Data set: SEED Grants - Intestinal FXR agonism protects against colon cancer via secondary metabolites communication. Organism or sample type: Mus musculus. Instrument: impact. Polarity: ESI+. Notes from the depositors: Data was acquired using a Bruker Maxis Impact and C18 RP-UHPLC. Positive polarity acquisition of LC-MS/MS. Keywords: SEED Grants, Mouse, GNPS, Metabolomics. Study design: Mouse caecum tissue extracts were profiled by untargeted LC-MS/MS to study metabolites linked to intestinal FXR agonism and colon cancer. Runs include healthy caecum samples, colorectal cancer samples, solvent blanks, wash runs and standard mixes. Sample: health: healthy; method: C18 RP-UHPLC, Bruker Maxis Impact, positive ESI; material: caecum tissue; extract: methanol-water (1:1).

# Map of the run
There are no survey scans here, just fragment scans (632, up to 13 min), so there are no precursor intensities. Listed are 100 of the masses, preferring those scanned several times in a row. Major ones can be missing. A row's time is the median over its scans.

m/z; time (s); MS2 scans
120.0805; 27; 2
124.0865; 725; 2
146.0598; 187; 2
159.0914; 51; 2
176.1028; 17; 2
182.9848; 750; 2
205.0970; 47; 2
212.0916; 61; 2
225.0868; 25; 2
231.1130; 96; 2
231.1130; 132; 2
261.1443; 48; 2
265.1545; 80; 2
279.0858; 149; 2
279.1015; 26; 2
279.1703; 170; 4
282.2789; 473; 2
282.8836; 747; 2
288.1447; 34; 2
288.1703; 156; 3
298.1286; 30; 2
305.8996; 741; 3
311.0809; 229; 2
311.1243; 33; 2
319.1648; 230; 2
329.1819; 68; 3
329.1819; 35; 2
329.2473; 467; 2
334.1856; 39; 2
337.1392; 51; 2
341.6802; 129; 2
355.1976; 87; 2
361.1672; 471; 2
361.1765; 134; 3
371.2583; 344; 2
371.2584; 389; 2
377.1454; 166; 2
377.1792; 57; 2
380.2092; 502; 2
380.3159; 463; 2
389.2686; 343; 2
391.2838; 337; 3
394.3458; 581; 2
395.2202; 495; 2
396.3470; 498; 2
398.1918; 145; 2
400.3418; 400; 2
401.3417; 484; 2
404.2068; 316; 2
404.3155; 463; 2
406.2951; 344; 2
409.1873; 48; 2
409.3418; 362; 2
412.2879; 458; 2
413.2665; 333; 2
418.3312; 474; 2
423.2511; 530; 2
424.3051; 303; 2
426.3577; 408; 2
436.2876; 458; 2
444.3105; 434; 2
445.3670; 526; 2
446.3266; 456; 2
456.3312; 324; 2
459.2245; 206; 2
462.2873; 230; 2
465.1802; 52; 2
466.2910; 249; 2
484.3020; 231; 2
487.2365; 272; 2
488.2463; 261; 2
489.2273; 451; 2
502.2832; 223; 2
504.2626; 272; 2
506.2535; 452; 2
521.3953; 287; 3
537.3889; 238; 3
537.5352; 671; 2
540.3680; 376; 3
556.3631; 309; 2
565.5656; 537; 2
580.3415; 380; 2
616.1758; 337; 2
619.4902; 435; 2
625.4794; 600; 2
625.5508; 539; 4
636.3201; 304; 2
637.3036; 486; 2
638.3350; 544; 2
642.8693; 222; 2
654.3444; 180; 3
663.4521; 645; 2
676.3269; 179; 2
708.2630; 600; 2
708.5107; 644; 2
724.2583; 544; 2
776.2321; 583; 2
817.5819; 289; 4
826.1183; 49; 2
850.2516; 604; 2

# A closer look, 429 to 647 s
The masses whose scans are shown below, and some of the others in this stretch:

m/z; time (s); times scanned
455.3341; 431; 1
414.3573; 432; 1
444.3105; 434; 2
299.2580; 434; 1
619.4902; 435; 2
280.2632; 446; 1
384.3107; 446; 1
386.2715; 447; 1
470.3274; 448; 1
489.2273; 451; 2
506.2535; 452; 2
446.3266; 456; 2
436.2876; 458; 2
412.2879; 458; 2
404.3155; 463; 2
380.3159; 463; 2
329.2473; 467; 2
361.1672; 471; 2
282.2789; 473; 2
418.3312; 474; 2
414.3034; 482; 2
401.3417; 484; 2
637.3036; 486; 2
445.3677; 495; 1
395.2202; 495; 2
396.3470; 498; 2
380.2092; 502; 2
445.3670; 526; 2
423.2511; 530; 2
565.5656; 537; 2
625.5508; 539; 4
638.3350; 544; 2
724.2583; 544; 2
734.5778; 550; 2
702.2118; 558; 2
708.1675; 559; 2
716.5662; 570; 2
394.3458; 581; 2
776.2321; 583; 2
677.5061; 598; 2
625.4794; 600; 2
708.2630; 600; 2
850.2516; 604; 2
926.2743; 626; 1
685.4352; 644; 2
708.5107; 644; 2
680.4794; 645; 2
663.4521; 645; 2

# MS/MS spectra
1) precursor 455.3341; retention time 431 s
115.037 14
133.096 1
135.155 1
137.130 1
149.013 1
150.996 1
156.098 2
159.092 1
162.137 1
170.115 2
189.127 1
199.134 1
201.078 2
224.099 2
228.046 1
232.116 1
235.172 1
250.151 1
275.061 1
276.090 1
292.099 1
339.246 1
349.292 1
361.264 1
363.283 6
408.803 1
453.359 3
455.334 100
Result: Ion formula probably C24H48NaO6+.

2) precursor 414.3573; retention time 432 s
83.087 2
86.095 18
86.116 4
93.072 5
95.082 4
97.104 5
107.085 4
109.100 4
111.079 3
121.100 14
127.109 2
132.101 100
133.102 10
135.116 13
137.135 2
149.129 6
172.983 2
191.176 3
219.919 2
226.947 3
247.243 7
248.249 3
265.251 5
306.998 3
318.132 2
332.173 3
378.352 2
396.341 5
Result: Ion formula C24H48NO4+; adduct and structure open. A better scan would help confirm this.
Assigned peaks: 121.100 C9H13+; 132.101 C6H14NO2+

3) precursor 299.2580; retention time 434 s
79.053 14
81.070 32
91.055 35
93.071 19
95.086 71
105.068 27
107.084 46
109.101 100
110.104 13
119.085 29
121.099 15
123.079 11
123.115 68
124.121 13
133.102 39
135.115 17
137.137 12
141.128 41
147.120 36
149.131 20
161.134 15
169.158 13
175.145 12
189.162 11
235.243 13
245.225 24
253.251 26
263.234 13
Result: Tentatively 10-Oxooctadecanoic acid, CCCCCCCCC(=O)CCCCCCCCC(=O)O (C18H34O3, [M+H]+).
Ranked candidates for C18H34O3 [M+H]+: 0.62 10-Oxooctadecanoic acid, CCCCCCCCC(=O)CCCCCCCCC(=O)O; 0.38 not listed
Assigned peaks: 81.070 C6H9+; 91.055 C7H7+; 95.086 C7H11+; 109.101 C8H13+; 119.085 C9H11+; 123.079 C8H11O+; 133.102 C10H13+; 141.128 C9H17O+; 169.158 C11H21O+; 235.243 C17H31+; 245.225 C18H29+; 253.251 C17H33O+

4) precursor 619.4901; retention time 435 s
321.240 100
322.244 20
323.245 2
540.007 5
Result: Comes out with scan 3, and the two masses fit one molecule, C18H34O3, as [M+H]+ there and [2M+Na]+ here. That would make the ion C36H68NaO6+.
Assigned peaks: 321.240 C18H34NaO3+

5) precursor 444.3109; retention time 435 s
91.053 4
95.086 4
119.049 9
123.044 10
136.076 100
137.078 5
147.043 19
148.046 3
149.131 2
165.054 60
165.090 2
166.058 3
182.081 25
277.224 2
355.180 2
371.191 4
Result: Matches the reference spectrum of FA 18:2 amide of tyrosine: C27H41NO4, ion [M+H]+.
Assigned peaks: 91.053 C7H7+; 95.086 C7H11+; 119.049 C8H7O+; 123.044 C7H7O2+; 136.076 C8H10NO+; 147.043 C9H7O2+; 165.054 C9H9O3+; 182.081 C9H12NO3+

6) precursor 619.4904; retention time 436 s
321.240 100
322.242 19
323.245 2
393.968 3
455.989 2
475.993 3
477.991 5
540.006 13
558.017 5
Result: Appears at about the same time as scan 3, and together they fit one molecule, C18H34O3, as [M+H]+ there and [2M+Na]+ here. So this ion is probably C36H68NaO6+.
Assigned peaks: 321.240 C18H34NaO3+

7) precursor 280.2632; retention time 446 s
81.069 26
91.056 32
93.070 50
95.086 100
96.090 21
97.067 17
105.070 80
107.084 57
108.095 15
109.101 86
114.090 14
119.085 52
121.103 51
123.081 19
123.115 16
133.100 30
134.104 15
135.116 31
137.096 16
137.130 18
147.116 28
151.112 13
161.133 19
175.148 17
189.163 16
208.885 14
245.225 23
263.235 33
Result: Probably FA 18:2 amide, C18H33NO, as [M+H]+.
Assigned peaks: 93.070 C7H9+; 95.086 C7H11+; 105.070 C8H9+; 109.101 C8H13+; 114.090 C6H12NO+; 119.085 C9H11+; 123.081 C8H11O+; 133.100 C10H13+; 135.116 C10H15+; 137.096 C9H13O+; 147.116 C11H15+; 151.112 C10H15O+; 263.235 C18H31O+

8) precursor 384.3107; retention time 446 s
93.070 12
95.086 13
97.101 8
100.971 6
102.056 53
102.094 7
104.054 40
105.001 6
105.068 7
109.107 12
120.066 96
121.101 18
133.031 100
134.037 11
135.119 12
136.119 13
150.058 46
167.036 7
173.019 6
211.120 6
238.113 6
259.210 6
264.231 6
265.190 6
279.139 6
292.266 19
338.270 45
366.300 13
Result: Ion formula C22H42NO4+; adduct and structure open. A better scan would help confirm this.

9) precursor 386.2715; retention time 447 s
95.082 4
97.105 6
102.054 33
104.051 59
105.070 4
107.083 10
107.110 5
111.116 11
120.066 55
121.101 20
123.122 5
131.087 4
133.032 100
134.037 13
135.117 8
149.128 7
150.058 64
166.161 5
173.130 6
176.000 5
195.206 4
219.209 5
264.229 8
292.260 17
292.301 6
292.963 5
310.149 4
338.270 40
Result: Probably FA 16:1 amide of methionine, C21H39NO3S, as [M+H]+.
Assigned peaks: 102.054 C4H8NO2+; 105.070 C8H9+; 111.116 C8H15+; 120.066 C4H10NO3+; 121.101 C9H13+; 133.032 C5H9O2S+; 135.117 C10H15+; 150.058 C5H12NO2S+; 219.209 C16H27+; 292.301 C20H38N+

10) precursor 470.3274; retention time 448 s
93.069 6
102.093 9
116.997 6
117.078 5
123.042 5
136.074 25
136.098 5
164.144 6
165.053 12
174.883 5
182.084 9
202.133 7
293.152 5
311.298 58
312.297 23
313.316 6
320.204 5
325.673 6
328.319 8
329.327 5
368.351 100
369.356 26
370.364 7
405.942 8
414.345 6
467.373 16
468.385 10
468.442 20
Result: Ion formula C29H44NO4+; adduct and structure open. A better scan would help confirm this. Some main peaks are unassigned, so the spectrum may be mixed.

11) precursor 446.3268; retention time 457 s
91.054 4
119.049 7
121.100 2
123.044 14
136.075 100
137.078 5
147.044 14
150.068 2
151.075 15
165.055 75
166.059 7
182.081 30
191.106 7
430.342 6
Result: Ion formula C27H44NO4+; adduct and structure open.
Assigned peaks: 91.054 C7H7+; 119.049 C8H7O+; 123.044 C7H7O2+; 136.075 C8H10NO+; 147.044 C9H7O2+; 151.075 C9H11O2+; 165.055 C9H9O3+; 182.081 C9H12NO3+; 191.106 C12H15O2+

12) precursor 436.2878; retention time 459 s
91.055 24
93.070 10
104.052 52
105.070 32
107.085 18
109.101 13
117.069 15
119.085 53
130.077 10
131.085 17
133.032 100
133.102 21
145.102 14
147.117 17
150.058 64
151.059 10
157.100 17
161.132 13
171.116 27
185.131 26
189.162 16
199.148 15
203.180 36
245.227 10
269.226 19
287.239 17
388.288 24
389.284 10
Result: Likely formula C25H41NO3S ([M+H]+, ion C25H42NO3S+).
Assigned peaks: 91.055 C7H7+; 93.070 C7H9+; 104.052 C4H10NS+; 105.070 C8H9+; 107.085 C8H11+; 109.101 C8H13+; 117.069 C9H9+; 119.085 C9H11+; 130.077 C10H10+•; 131.085 C10H11+; 133.032 C5H9O2S+; 145.102 C11H13+; 147.117 C11H15+; 150.058 C5H12NO2S+; 157.100 C12H13+; 161.132 C12H17+; 171.116 C13H15+; 185.131 C14H17+; 199.148 C15H19+; 245.227 C18H29+; 269.226 C20H29+; 287.239 C17H35OS+

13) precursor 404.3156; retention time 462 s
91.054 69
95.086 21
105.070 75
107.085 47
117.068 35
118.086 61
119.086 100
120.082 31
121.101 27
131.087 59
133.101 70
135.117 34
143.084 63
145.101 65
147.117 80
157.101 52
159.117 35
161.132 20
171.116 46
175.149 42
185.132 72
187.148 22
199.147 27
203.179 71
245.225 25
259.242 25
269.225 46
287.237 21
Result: Likely formula C25H41NO3 ([M+H]+, ion C25H42NO3+).
Assigned peaks: 91.054 C7H7+; 95.086 C7H11+; 105.070 C8H9+; 107.085 C8H11+; 118.086 C5H12NO2+; 119.086 C9H11+; 121.101 C9H13+; 133.101 C10H13+; 135.117 C10H15+; 145.101 C11H13+; 147.117 C11H15+; 157.101 C12H13+; 159.117 C12H15+; 161.132 C12H17+; 171.116 C13H15+; 185.132 C14H17+; 187.148 C14H19+; 199.147 C15H19+; 203.179 C15H23+; 259.242 C19H31+; 269.225 C20H29+; 287.237 C20H31O+

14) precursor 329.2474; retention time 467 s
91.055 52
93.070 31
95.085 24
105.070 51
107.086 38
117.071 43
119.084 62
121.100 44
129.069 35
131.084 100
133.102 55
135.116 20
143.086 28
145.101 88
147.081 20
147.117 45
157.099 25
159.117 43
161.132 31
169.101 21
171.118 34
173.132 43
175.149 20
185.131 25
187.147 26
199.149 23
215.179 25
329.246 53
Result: Ion formula C22H33O2+; adduct and structure open.
Assigned peaks: 91.055 C7H7+; 93.070 C7H9+; 95.085 C7H11+; 105.070 C8H9+; 107.086 C8H11+; 121.100 C9H13+; 129.069 C10H9+; 131.084 C10H11+; 133.102 C10H13+; 135.116 C10H15+; 143.086 C11H11+; 145.101 C11H13+; 147.117 C11H15+; 159.117 C12H15+; 161.132 C12H17+; 169.101 C13H13+; 173.132 C13H17+; 187.147 C14H19+; 215.179 C16H23+; 329.246 C22H33O2+ precursor

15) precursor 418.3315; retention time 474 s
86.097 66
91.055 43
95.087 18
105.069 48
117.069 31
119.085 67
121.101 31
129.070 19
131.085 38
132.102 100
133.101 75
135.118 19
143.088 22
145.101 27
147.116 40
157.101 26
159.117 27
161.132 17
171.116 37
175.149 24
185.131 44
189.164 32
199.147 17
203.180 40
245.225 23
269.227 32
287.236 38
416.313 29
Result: C26H43NO3, seen as [M+H]+: FA 20:4 amide of leucine.
Assigned peaks: 86.097 C5H12N+; 105.069 C8H9+; 117.069 C9H9+; 119.085 C9H11+; 121.101 C9H13+; 129.070 C10H9+; 131.085 C10H11+; 132.102 C6H14NO2+; 133.101 C10H13+; 135.118 C10H15+; 145.101 C11H13+; 147.116 C11H15+; 157.101 C12H13+; 159.117 C12H15+; 161.132 C12H17+; 171.116 C13H15+; 175.149 C13H19+; 185.131 C14H17+; 189.164 C14H21+; 199.147 C15H19+; 203.180 C15H23+; 245.225 C18H29+; 269.227 C20H29+; 287.236 C20H31O+

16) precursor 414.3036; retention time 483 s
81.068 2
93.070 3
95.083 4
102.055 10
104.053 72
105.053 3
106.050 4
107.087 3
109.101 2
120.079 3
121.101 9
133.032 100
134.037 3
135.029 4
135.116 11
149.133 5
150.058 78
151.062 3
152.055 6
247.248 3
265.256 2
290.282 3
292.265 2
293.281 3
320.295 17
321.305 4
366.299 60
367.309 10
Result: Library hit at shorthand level: FA 18:1 amide of methionine | C23H43NO3S | [M+H]+.
Assigned peaks: 93.070 C7H9+; 102.055 C4H8NO2+; 104.053 C4H10NS+; 106.050 C3H8NO3+; 109.101 C8H13+; 121.101 C9H13+; 133.032 C5H9O2S+; 135.116 C10H15+; 149.133 C11H17+; 150.058 C5H12NO2S+; 320.295 C21H38NO+; 366.299 C22H40NO3+

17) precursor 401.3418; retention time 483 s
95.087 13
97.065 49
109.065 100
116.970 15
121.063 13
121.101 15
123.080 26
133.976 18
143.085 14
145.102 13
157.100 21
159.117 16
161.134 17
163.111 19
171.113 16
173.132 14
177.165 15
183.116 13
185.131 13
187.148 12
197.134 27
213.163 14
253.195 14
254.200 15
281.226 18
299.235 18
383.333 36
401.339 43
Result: Ion formula C27H45O2+; adduct and structure open.
Ranked candidates for C27H44O2 [M+H]+: 0.17 alfacalcidol, C=C1C(=CC=C2CCCC3(C)C2CCC3C(C)CCCC(C)C)CC(O)CC1O; 0.12 7-alpha-hydroxy-4-cholesten-3-one, CC(C)CCCC(C)C1CCC2C3C(O)CC4=CC(=O)CCC4(C)C3CCC12C; 0.06 CCC(CCC(C)(C)O)C1CCC2C3CCC4=CC(=O)CCC4(C)C3CCC12C; 0.04 CC(C)CCCC(C)C1CCC2C3CC(O)C4=CC(=O)CCC4(C)C3CCC12C; 0.61 not listed
Assigned peaks: 97.065 C6H9O+; 109.065 C7H9O+; 121.101 C9H13+; 123.080 C8H11O+; 143.085 C11H11+; 145.102 C11H13+; 157.100 C12H13+; 159.117 C12H15+; 163.111 C11H15O+; 173.132 C13H17+; 183.116 C14H15+; 185.131 C14H17+; 187.148 C14H19+; 213.163 C16H21+; 401.339 C27H45O2+ precursor

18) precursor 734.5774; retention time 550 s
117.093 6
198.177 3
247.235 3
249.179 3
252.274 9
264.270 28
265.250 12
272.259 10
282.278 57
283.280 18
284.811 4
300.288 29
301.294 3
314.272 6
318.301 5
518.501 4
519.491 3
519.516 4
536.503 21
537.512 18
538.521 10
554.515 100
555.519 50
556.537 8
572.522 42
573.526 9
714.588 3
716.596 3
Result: Likely formula C40H79NO10 ([M+H]+, ion C40H80NO10+).
Assigned peaks: 282.278 C18H36NO+; 318.301 C18H40NO3+; 536.503 C34H66NO3+; 554.515 C34H68NO4+; 572.522 C34H70NO5+

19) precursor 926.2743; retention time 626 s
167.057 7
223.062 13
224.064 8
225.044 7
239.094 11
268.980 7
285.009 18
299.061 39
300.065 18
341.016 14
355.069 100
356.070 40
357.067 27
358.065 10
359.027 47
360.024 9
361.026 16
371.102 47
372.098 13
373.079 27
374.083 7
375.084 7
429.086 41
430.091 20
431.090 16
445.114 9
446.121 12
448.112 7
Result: Reads as siloxane background ion.

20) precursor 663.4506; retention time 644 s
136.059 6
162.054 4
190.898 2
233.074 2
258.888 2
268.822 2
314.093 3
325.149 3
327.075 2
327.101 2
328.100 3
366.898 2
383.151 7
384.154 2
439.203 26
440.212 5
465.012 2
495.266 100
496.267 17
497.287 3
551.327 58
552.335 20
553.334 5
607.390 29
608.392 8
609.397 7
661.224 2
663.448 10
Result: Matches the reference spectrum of Tris(2,4-di-tert-butylphenyl)phosphate. Formula C42H63O4P, ion [M+H]+, structure CC(C)(C)c1ccc(OP(=O)(Oc2ccc(C(C)(C)C)cc2C(C)(C)C)Oc2ccc(C(C)(C)C)cc2C(C)(C)C)c(C(C)(C)C)c1.
Assigned peaks: 439.203 C26H32O4P+; 495.266 C30H40O4P+; 551.327 C34H48O4P+; 552.335 C34H49O4P+•; 607.390 C38H56O4P+; 663.448 C42H64O4P+ precursor

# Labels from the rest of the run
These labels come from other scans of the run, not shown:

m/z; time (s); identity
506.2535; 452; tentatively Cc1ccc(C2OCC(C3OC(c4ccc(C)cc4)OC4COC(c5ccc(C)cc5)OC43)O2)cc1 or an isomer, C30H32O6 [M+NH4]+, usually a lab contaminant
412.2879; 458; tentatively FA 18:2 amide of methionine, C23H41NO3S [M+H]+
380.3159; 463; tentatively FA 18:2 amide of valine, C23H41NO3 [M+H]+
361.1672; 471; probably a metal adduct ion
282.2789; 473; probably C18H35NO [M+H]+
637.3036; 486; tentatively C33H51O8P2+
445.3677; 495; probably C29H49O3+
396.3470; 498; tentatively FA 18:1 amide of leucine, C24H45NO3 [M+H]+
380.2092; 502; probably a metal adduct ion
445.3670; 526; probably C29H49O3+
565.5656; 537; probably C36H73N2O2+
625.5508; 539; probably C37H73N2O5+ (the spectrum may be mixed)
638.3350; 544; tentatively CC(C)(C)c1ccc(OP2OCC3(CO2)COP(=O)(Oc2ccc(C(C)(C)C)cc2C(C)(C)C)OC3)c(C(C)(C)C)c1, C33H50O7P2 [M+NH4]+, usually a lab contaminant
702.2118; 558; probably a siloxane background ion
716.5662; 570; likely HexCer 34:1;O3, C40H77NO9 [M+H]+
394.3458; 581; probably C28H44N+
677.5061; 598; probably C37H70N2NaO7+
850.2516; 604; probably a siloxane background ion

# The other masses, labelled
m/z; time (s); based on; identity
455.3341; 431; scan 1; tentatively C24H48NaO6+
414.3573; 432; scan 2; probably C24H48NO4+
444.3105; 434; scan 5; putatively FA 18:2 amide of tyrosine, C27H41NO4 [M+H]+
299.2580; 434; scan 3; tentatively 10-Oxooctadecanoic acid, C18H34O3 [M+H]+
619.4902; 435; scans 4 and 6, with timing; probably [2M+Na]+ of the molecule that gives 299.2580 (tentatively 10-Oxooctadecanoic acid)
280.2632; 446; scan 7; likely FA 18:2 amide, C18H33NO [M+H]+
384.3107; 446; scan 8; probably C22H42NO4+
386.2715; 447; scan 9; likely FA 16:1 amide of methionine, C21H39NO3S [M+H]+
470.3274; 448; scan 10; probably C29H44NO4+ (the spectrum may be mixed)
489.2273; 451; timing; probably [M+H]+ of the molecule that gives 506.2535 (C30H32O6), usually a lab contaminant
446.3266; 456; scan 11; C27H44NO4+
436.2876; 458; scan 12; probably C25H41NO3S [M+H]+
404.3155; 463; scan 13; probably C25H41NO3 [M+H]+
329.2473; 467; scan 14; C22H33O2+
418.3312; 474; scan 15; putatively FA 20:4 amide of leucine, C26H43NO3 [M+H]+
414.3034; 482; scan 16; putatively FA 18:1 amide of methionine, C23H43NO3S [M+H]+
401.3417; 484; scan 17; C27H45O2+
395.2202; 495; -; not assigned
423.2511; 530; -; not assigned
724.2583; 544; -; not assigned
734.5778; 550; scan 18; probably C40H79NO10 [M+H]+
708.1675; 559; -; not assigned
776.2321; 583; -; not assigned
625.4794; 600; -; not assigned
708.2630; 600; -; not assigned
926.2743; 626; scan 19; probably a siloxane background ion
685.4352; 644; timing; probably [M+Na]+ of the molecule that gives 663.4521 (putatively Tris(2,4-di-tert-butylphenyl)phosphate), usually a lab contaminant
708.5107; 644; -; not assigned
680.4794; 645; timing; probably [M+NH4]+ of the molecule that gives 663.4521 (putatively Tris(2,4-di-tert-butylphenyl)phosphate), usually a lab contaminant
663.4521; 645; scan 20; putatively Tris(2,4-di-tert-butylphenyl)phosphate, C42H63O4P [M+H]+, usually a lab contaminant

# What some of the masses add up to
- At 434 s, 2 masses probably come from one molecule, tentatively 10-Oxooctadecanoic acid (C18H34O3): 299.2580 [M+H]+ and 619.4902 [2M+Na]+.
- At 452 s, 2 masses probably come from one molecule, tentatively Cc1ccc(C2OCC(C3OC(c4ccc(C)cc4)OC4COC(c5ccc(C)cc5)OC43)O2)cc1 or an isomer (C30H32O6), usually a lab contaminant: 506.2535 [M+NH4]+ and 489.2273 [M+H]+.
- At 645 s, 3 masses probably come from one molecule, putatively Tris(2,4-di-tert-butylphenyl)phosphate (C42H63O4P), usually a lab contaminant: 663.4521 [M+H]+, 685.4352 [M+Na]+ and 680.4794 [M+NH4]+.